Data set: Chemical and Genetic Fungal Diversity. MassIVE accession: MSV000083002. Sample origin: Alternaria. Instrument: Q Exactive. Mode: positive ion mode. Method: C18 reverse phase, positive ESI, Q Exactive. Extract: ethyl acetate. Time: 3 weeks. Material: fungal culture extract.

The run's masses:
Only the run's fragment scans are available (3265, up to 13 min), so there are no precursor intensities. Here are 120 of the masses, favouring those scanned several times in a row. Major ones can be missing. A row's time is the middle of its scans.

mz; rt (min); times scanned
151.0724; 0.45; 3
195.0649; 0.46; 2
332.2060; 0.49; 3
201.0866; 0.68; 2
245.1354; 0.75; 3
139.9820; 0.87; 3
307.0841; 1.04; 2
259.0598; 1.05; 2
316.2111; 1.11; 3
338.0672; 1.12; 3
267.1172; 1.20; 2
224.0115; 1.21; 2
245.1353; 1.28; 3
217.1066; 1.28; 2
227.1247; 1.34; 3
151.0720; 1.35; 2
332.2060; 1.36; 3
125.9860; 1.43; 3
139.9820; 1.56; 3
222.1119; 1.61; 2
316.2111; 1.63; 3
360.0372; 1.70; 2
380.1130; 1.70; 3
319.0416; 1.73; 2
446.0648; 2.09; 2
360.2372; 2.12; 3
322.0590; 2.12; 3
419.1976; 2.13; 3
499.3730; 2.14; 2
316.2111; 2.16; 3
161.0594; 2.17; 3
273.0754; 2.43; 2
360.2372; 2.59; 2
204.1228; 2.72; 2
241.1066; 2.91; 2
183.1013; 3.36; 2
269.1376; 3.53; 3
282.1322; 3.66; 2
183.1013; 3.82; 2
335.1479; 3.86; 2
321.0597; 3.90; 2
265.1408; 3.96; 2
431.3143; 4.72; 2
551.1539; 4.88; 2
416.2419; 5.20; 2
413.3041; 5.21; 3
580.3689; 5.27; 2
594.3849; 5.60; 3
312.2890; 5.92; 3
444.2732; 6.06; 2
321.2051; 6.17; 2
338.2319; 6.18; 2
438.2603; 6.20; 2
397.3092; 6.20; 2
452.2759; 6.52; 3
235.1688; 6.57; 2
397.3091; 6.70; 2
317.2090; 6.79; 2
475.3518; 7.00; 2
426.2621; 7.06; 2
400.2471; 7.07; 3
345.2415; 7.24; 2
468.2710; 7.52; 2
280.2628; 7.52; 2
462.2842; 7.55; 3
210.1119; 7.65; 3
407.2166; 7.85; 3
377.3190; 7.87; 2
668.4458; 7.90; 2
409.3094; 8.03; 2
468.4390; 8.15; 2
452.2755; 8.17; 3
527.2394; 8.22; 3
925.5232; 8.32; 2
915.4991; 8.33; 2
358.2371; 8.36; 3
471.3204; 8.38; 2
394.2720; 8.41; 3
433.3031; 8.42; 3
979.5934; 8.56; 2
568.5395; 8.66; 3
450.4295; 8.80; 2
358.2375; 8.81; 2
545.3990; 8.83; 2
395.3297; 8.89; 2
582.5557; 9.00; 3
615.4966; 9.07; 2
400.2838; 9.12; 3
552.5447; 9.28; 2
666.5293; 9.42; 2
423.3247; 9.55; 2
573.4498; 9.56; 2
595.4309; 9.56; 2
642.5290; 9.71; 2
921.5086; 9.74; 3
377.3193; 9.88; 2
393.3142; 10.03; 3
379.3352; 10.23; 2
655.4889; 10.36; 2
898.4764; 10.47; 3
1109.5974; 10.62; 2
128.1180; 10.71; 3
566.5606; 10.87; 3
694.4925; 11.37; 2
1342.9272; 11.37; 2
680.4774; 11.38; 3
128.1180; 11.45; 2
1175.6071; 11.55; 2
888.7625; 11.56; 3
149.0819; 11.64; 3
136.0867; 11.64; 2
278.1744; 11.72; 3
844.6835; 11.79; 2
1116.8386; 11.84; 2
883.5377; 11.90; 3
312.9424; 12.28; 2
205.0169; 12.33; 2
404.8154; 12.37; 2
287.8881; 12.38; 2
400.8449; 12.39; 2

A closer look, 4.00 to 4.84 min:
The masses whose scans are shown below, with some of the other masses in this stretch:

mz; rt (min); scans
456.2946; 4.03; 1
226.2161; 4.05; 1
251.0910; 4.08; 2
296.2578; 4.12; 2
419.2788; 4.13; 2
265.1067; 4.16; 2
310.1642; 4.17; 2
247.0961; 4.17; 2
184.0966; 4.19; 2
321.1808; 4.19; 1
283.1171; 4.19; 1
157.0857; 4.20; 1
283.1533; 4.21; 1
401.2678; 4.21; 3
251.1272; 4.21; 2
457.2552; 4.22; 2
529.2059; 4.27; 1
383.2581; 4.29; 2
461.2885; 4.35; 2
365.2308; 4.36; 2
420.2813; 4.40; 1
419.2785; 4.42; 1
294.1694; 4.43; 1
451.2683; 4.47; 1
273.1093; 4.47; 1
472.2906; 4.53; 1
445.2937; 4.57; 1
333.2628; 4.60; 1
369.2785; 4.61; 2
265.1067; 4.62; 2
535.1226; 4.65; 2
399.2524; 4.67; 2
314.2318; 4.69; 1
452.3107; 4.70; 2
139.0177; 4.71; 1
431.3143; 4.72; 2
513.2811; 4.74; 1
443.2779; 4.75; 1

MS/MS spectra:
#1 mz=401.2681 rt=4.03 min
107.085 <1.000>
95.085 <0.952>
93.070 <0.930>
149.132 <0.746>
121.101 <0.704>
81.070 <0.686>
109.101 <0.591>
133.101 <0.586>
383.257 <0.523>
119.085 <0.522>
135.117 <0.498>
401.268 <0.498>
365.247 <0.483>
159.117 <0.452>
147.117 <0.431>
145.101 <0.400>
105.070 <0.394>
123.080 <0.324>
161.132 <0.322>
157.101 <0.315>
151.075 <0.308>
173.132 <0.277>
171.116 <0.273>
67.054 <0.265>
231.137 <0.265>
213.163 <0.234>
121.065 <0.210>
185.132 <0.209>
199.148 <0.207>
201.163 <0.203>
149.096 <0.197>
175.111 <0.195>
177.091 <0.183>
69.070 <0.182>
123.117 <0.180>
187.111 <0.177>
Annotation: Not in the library, but it fragments like terpestacin (CC1=CCC2(C)C(=O)C(=O)C(=C(C)CO)C2CCC(C)C(O)CCC(C)=CCC1) offset by -2.0157 = -H2. Ion C25H37O4+, neutral C25H36O4. Reads as two fewer hydrogens (one more ring or double bond). The scaffold is a hypothesis.
Peak formulas, by exact mass: 401.268 C25H37O4+ precursor; 383.257 C25H35O3+ loss of H2O; 365.247 C25H33O2+ loss of 2 H2O; 199.148 C15H19+; 187.111 C13H15O+; 185.132 C14H17+; 177.091 C11H13O2+; 175.111 C12H15O+; 173.132 C13H17+; 171.116 C13H15+; 161.132 C12H17+; 159.117 C12H15+; 157.101 C12H13+; 151.075 C9H11O2+; 149.132 C11H17+; 149.096 C10H13O+; 147.117 C11H15+; 145.101 C11H13+; 135.117 C10H15+; 133.101 C10H13+; 123.117 C9H15+; 123.080 C8H11O+; 121.065 C8H9O+; 119.085 C9H11+; 109.101 C8H13+; 107.085 C8H11+; 105.070 C8H9+; 95.085 C7H11+; 93.070 C7H9+; 81.070 C6H9+

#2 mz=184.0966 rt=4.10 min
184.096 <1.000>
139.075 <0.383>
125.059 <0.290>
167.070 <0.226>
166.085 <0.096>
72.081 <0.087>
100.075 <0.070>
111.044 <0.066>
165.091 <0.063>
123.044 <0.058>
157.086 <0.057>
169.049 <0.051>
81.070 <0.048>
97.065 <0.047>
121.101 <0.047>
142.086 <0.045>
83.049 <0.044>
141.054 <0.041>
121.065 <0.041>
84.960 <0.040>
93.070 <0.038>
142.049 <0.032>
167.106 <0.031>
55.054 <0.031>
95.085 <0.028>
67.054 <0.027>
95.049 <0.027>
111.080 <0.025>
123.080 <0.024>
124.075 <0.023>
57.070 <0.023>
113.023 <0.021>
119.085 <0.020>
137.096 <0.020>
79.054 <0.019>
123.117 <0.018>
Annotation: The ion is C9H14NO3+.
Peak formulas, by exact mass: 184.096 C9H14NO3+ precursor; 167.070 C9H11O3+ loss of NH3; 166.085 C9H12NO2+ loss of H2O; 157.086 C8H13O3+ loss of HCN; 142.086 C7H12NO2+ loss of C2H2O; 142.049 C6H8NO3+ loss of C3H6; 141.054 C7H9O3+ loss of C2H5N; 139.075 C8H11O2+ loss of CH3NO; 125.059 C7H9O2+ loss of C2H5NO; 124.075 C7H10NO+ loss of C2H4O2; 123.080 C8H11O+ loss of CH3NO2; 123.044 C7H7O2+ loss of C2H7NO; 121.065 C8H9O+ loss of CH5NO2; 113.023 C5H5O3+ loss of C4H9N; 111.080 C7H11O+ loss of C2H3NO2; 111.044 C6H7O2+ loss of C3H7NO; 100.075 C5H10NO+ loss of C4H4O2; 97.065 C6H9O+ loss of C3H5NO2; 95.085 C7H11+ loss of C2H3NO3; 95.049 C6H7O+ loss of C3H7NO2; 93.070 C7H9+ loss of C2H5NO3; 83.049 C5H7O+; 81.070 C6H9+; 79.054 C6H7+; 72.081 C4H10N+; 67.054 C5H7+; 57.070 C4H9+; 55.054 C4H7+

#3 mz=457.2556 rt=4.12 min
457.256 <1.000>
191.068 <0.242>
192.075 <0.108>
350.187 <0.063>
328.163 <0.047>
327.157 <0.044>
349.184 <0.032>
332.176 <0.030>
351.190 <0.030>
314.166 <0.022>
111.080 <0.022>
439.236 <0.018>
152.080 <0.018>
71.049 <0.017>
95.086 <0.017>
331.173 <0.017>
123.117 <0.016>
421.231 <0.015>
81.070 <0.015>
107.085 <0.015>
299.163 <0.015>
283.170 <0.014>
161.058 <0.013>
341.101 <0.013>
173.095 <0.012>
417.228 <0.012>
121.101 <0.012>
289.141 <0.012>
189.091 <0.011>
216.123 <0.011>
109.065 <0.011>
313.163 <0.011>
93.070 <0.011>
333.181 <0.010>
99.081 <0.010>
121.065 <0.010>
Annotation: Ion C25H38NaO6+, likely [M+Na]+ of C25H38O6; structure open.
Peak formulas, by exact mass: 457.256 C25H38NaO6+ precursor; 328.163 C18H25NaO4+•; 327.157 C18H24NaO4+; 313.163 C16H25O6+; 299.163 C19H23O3+; 289.141 C15H22NaO4+; 191.068 C9H12NaO3+; 189.091 C12H13O2+; 173.095 C12H13O+; 161.058 C8H10NaO2+; 123.117 C9H15+; 121.065 C8H9O+; 111.080 C7H11O+; 109.065 C7H9O+; 107.085 C8H11+; 99.081 C6H11O+; 95.086 C7H11+; 93.070 C7H9+; 81.070 C6H9+; 71.049 C4H7O+

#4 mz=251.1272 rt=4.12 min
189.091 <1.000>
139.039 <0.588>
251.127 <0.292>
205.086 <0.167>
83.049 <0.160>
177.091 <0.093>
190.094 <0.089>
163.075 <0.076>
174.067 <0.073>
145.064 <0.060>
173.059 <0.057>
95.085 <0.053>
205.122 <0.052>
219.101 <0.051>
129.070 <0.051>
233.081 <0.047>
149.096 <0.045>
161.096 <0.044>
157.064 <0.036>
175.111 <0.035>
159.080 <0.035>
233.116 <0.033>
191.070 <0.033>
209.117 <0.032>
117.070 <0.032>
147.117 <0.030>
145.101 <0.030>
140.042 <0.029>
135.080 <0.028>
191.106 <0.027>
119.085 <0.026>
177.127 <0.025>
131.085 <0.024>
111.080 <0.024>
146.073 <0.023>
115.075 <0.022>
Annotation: Ion C14H19O4+, likely [M+H]+ of C14H18O4; structure open.
Peak formulas, by exact mass: 251.127 C14H19O4+ precursor; 219.101 C13H15O3+ loss of CH4O; 205.122 C13H17O2+ loss of CH2O2; 205.086 C12H13O3+ loss of C2H6O; 189.091 C12H13O2+ loss of C2H6O2; 177.091 C11H13O2+ loss of C3H6O2; 173.059 C11H9O2+; 163.075 C10H11O2+ loss of C4H8O2; 161.096 C11H13O+ loss of C3H6O3; 149.096 C10H13O+; 145.064 C10H9O+; 139.039 C7H7O3+; 129.070 C10H9+; 95.085 C7H11+; 83.049 C5H7O+

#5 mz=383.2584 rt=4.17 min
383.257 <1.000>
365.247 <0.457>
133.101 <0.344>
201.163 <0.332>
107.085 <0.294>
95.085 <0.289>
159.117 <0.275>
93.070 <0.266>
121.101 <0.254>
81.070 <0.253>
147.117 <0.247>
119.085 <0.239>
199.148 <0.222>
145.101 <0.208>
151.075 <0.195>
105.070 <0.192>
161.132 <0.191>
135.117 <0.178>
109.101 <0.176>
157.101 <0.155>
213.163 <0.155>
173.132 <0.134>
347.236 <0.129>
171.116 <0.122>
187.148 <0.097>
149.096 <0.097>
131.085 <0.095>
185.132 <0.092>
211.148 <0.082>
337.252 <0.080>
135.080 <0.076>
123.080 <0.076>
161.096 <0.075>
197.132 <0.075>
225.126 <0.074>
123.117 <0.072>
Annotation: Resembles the [M+H-H2O]+ spectrum of terpestacin (CC1=CCC2(C)C(=O)C(O)=C(C(C)CO)C2CC=C(C)C(O)CCC(C)=CCC1, m/z 385.2737); the precursor differs by -H2. Ion formula C25H35O3+. The link is tentative.
Peak formulas, by exact mass: 383.257 C25H35O3+ precursor; 365.247 C25H33O2+ loss of H2O; 347.236 C25H31O+ loss of 2 H2O; 213.163 C16H21+; 201.163 C15H21+; 199.148 C15H19+; 187.148 C14H19+; 185.132 C14H17+; 173.132 C13H17+; 171.116 C13H15+; 161.132 C12H17+; 159.117 C12H15+; 157.101 C12H13+; 151.075 C9H11O2+; 147.117 C11H15+; 145.101 C11H13+; 135.117 C10H15+; 133.101 C10H13+; 131.085 C10H11+; 123.117 C9H15+; 119.085 C9H11+; 109.101 C8H13+; 107.085 C8H11+; 105.070 C8H9+; 95.085 C7H11+; 93.070 C7H9+; 81.070 C6H9+

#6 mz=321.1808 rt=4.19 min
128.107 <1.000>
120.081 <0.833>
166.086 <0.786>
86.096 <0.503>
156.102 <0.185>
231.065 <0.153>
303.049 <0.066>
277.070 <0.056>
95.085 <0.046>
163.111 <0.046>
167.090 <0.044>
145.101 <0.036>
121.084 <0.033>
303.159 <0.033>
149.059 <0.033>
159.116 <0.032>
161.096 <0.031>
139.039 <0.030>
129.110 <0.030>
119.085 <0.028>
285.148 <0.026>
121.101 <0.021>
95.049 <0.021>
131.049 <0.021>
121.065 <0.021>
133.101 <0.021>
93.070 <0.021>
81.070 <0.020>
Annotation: Ion C17H25N2O4+, likely [M+H]+ of C17H24N2O4; structure open. Likely class: Carboxylic acids and derivatives.
Chance of each structure for C17H24N2O4 [M+H]+: CC(=O)NC(CC(C)C)C(=O)NC(Cc1ccccc1)C(=O)O, p=20%; CCC(C)C(NC(C)=O)C(=O)NC(Cc1ccccc1)C(=O)O (in silico), p=16%; none of these, p=64%
Peak formulas, by exact mass: 166.086 C9H12NO2+; 163.111 C11H15O+; 156.102 C8H14NO2+; 128.107 C7H14NO+; 120.081 C8H10N+; 95.085 C7H11+; 86.096 C5H12N+

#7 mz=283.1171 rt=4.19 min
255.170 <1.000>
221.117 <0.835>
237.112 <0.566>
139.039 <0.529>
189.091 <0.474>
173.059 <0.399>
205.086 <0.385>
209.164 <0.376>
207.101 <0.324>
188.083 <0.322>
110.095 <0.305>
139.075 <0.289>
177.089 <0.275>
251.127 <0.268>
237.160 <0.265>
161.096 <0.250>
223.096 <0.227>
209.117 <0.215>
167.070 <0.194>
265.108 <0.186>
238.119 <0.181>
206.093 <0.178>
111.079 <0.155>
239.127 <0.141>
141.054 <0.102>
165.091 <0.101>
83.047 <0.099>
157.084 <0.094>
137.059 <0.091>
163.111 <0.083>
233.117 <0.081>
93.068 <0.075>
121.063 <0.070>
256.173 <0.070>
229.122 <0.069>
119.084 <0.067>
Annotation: Ion C14H19O6+, likely [M+H]+ of C14H18O6; structure open.
Peak formulas, by exact mass: 265.108 C14H17O5+ loss of H2O; 239.127 C13H19O4+ loss of CO2; 238.119 C13H18O4+•; 237.112 C13H17O4+ loss of CH2O2; 223.096 C12H15O4+ loss of C2H4O2; 221.117 C13H17O3+ loss of CH2O3; 209.117 C12H17O3+ loss of C2H2O3; 207.101 C12H15O3+ loss of C2H4O3; 206.093 C12H14O3+•; 205.086 C12H13O3+ loss of C2H6O3; 189.091 C12H13O2+ loss of C2H6O4; 188.083 C12H12O2+•; 173.059 C11H9O2+; 167.070 C9H11O3+; 165.091 C10H13O2+; 163.111 C11H15O+; 161.096 C11H13O+; 141.054 C7H9O3+; 139.075 C8H11O2+; 139.039 C7H7O3+; 137.059 C8H9O2+

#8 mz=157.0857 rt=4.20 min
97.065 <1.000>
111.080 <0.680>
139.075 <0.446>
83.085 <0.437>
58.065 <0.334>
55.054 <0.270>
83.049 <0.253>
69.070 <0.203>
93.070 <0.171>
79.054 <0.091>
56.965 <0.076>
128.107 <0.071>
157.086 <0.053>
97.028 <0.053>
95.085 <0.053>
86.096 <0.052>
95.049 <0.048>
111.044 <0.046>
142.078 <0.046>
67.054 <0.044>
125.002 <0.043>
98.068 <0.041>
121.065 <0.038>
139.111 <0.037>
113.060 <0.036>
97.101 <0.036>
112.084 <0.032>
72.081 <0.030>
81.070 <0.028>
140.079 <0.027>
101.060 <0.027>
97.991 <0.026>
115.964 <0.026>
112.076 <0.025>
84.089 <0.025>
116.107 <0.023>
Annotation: Ion C8H13O3+, likely [M+H]+ of C8H12O3; structure open.
Chance of each structure for C8H12O3 [M+H]+: 6-(2-oxopropyl)oxan-2-one, CC(=O)CC1CCCC(=O)O1, p=7%; 5-butanoyloxolan-2-one, CCCC(=O)C1CCC(=O)O1, p=7%; 3-(3-oxobutyl)oxolan-2-one, CC(=O)CCC1CCOC1=O, p=4%; none of these, p=82%
Peak formulas, by exact mass: 157.086 C8H13O3+ precursor; 139.075 C8H11O2+ loss of H2O; 111.080 C7H11O+ loss of CH2O2; 111.044 C6H7O2+ loss of C2H6O; 97.065 C6H9O+ loss of C2H4O2; 97.028 C5H5O2+ loss of C3H8O; 95.085 C7H11+ loss of CH2O3; 95.049 C6H7O+ loss of C2H6O2; 93.070 C7H9+ loss of CH2O2 + H2O; 83.085 C6H11+ loss of C2H2O3; 83.049 C5H7O+ loss of C3H6O2; 79.054 C6H7+ loss of C2H6O3; 69.070 C5H9+ loss of C3H4O3; 67.054 C5H7+ loss of C3H6O3; 55.054 C4H7+

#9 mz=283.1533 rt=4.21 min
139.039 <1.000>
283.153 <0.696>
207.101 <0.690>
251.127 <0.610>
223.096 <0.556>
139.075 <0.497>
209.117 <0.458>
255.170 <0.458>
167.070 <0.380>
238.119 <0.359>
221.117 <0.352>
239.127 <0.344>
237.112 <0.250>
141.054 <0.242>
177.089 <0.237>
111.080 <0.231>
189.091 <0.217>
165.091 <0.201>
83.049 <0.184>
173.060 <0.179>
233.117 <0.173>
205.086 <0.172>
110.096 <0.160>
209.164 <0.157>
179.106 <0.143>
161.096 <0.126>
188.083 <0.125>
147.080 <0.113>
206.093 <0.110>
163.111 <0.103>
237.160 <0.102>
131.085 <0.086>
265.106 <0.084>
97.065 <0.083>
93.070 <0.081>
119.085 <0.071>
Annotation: Probably not a sample metabolite as such: calcium adduct ion, CaC9H27N2O5+.

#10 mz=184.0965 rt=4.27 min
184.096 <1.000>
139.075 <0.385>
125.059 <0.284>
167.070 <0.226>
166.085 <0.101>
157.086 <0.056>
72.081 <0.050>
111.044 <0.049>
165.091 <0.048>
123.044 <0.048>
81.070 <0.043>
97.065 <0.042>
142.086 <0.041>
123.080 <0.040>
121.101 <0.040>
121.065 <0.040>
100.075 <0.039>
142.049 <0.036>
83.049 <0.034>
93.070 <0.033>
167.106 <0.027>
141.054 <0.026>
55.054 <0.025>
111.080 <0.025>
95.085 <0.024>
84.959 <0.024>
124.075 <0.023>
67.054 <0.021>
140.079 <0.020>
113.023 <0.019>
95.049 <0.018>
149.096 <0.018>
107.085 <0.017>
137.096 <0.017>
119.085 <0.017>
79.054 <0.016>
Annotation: The ion is C9H14NO3+.
Peak formulas, by exact mass: 184.096 C9H14NO3+ precursor; 167.070 C9H11O3+ loss of NH3; 166.085 C9H12NO2+ loss of H2O; 157.086 C8H13O3+ loss of HCN; 142.086 C7H12NO2+ loss of C2H2O; 142.049 C6H8NO3+ loss of C3H6; 141.054 C7H9O3+ loss of C2H5N; 139.075 C8H11O2+ loss of CH3NO; 125.059 C7H9O2+ loss of C2H5NO; 124.075 C7H10NO+ loss of C2H4O2; 123.080 C8H11O+ loss of CH3NO2; 123.044 C7H7O2+ loss of C2H7NO; 121.065 C8H9O+ loss of CH5NO2; 113.023 C5H5O3+ loss of C4H9N; 111.080 C7H11O+ loss of C2H3NO2; 111.044 C6H7O2+ loss of C3H7NO; 107.085 C8H11+ loss of CH3NO3; 100.075 C5H10NO+ loss of C4H4O2; 97.065 C6H9O+ loss of C3H5NO2; 95.085 C7H11+ loss of C2H3NO3; 95.049 C6H7O+ loss of C3H7NO2; 93.070 C7H9+ loss of C2H5NO3; 83.049 C5H7O+; 81.070 C6H9+; 79.054 C6H7+; 72.081 C4H10N+; 67.054 C5H7+; 55.054 C4H7+

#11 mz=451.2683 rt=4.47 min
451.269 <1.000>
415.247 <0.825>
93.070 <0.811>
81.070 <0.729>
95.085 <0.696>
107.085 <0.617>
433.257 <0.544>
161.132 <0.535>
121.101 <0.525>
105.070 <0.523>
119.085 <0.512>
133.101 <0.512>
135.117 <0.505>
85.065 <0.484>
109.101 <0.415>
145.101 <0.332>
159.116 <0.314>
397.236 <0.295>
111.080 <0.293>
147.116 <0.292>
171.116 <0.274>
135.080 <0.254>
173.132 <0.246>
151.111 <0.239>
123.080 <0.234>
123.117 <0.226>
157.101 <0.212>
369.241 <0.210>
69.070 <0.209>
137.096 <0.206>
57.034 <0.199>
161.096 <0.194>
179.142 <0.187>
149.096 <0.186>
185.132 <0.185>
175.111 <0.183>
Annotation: Ion C25H39O7+, likely [M+H]+ of C25H38O7; structure open.
Peak formulas, by exact mass: 451.269 C25H39O7+ precursor; 433.257 C25H37O6+ loss of H2O; 415.247 C25H35O5+ loss of 2 H2O; 397.236 C25H33O4+ loss of 3 H2O; 369.241 C24H33O3+; 185.132 C14H17+; 179.142 C12H19O+; 175.111 C12H15O+; 173.132 C13H17+; 171.116 C13H15+; 161.132 C12H17+; 161.096 C11H13O+; 159.116 C12H15+; 157.101 C12H13+; 151.111 C10H15O+; 149.096 C10H13O+; 147.116 C11H15+; 145.101 C11H13+; 137.096 C9H13O+; 135.117 C10H15+; 135.080 C9H11O+; 133.101 C10H13+; 123.117 C9H15+; 123.080 C8H11O+; 119.085 C9H11+; 111.080 C7H11O+; 109.101 C8H13+; 107.085 C8H11+; 105.070 C8H9+; 95.085 C7H11+; 93.070 C7H9+; 85.065 C5H9O+; 81.070 C6H9+; 69.070 C5H9+; 57.034 C3H5O+

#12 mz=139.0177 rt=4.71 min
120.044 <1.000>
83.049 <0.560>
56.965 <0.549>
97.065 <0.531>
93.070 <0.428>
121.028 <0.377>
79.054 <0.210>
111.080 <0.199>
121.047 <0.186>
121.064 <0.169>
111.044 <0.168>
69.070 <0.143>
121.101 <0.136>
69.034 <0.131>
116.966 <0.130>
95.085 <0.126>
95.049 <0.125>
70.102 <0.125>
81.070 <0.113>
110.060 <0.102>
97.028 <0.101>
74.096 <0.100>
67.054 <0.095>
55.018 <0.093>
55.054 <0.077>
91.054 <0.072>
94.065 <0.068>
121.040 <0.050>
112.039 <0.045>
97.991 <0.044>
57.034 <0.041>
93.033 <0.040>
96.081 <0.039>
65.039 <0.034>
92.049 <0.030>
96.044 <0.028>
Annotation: Probably not a sample metabolite as such: calcium adduct ion, CaC4H7N2O+. This scan alone may not settle the call.

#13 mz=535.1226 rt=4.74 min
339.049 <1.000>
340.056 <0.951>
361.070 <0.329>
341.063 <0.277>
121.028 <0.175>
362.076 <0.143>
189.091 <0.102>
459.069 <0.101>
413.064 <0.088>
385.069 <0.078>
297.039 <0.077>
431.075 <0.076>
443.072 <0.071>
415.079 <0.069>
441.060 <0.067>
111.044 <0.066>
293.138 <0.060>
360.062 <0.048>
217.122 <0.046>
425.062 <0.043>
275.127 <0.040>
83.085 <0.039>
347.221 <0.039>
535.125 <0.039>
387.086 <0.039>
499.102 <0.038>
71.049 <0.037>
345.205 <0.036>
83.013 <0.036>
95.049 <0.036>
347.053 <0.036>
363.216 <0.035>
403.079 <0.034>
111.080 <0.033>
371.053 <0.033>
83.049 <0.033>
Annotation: Best ion formula, uncertain: C28H23O11+. This scan alone may not settle the call.
Peak formulas, by exact mass: 535.125 C28H23O11+ precursor; 459.069 C25H15O9+ loss of C3H8O2; 441.060 C25H13O8+; 431.075 C24H15O8+; 413.064 C24H13O7+; 385.069 C23H13O6+; 361.070 C21H13O6+; 340.056 C18H12O7+•; 339.049 C18H11O7+; 297.039 C16H9O6+; 189.091 C12H13O2+; 121.028 C7H5O2+; 111.044 C6H7O2+

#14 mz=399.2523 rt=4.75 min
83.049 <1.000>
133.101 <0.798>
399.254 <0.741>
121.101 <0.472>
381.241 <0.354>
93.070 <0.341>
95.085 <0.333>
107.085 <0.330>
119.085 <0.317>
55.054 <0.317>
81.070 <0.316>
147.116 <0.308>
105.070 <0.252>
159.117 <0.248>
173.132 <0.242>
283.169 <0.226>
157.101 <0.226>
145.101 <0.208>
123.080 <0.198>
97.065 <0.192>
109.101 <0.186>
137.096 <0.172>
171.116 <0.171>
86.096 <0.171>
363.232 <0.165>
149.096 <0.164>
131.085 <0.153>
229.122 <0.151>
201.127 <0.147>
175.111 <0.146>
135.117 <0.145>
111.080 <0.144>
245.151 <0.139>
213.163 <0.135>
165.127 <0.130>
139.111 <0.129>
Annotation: Precursor loses H2O to 381.241, 2 H2O to 363.232. By mass alone: 173.132 C13H17+, 171.116 C13H15+, 165.127 C11H17O+, 159.117 C12H15+, 157.101 C12H13+, 149.096 C10H13O+, 147.116 C11H15+, 145.101 C11H13+, 139.111 C9H15O+, 137.096 C9H13O+, 135.117 C10H15+, 133.101 C10H13+, 131.085 C10H11+, 123.080 C8H11O+, 119.085 C9H11+, 111.080 C7H11O+, 109.101 C8H13+, 107.085 C8H11+, 105.070 C8H9+, 97.065 C6H9O+, 95.085 C7H11+, 93.070 C7H9+, 86.096 C5H12N+, 83.049 C5H7O+, 81.070 C6H9+, 55.054 C4H7+. Commonly read as 86.096 (leucine or isoleucine immonium), though other structures fit.

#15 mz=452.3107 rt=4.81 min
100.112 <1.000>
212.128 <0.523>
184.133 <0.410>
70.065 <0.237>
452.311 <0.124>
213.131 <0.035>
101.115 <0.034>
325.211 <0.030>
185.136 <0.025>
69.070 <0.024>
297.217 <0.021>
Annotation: Ion C24H42N3O5+, likely [M+H]+ of C24H41N3O5; structure open. Likely class: Peptidomimetics.
Peak formulas, by exact mass: 452.311 C24H42N3O5+ precursor; 212.128 C11H18NO3+; 184.133 C10H18NO2+; 100.112 C6H14N+; 70.065 C4H8N+

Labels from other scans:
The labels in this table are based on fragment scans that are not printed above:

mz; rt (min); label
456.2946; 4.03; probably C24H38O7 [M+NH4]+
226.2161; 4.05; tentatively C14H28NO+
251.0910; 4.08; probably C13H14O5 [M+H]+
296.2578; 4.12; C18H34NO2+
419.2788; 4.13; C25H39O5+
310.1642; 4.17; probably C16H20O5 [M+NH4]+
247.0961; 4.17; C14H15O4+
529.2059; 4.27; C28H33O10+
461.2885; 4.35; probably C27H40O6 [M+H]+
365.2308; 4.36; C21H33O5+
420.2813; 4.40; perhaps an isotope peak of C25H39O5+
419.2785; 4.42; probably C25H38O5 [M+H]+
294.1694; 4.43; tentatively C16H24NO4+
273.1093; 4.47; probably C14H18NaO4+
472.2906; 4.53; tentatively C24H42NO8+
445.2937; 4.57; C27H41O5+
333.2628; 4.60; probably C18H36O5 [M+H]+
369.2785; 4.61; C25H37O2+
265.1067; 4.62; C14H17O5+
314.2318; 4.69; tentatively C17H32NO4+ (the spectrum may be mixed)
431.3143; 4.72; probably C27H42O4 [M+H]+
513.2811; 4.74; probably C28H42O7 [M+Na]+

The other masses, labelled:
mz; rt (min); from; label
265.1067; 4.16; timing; probably [M+H-H2O]+ of the molecule that gives 283.1171 (C14H18O6)
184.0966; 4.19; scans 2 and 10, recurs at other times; C9H14NO3+ (perhaps background, or a peak's tail)
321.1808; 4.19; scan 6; probably C17H24N2O4 [M+H]+
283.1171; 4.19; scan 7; probably C14H18O6 [M+H]+
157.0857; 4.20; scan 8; probably C8H12O3 [M+H]+
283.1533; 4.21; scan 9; probably a calcium adduct ion
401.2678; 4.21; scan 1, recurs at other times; C25H37O4+ (perhaps background, or a peak's tail)
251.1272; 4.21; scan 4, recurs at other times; probably C14H18O4 [M+H]+ (perhaps background, or a peak's tail)
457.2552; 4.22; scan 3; probably C25H38O6 [M+Na]+
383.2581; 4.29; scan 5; C25H35O3+
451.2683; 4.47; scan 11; probably C25H38O7 [M+H]+
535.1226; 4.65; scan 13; tentatively C28H23O11+
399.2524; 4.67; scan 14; unknown
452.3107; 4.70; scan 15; probably C24H41N3O5 [M+H]+
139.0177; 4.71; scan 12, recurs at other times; probably a calcium adduct ion (perhaps background, or a peak's tail)
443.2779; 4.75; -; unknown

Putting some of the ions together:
- At 4.19 min, 2 masses probably come from one molecule, C14H18O6: 283.1171 [M+H]+ and 265.1067 [M+H-H2O]+.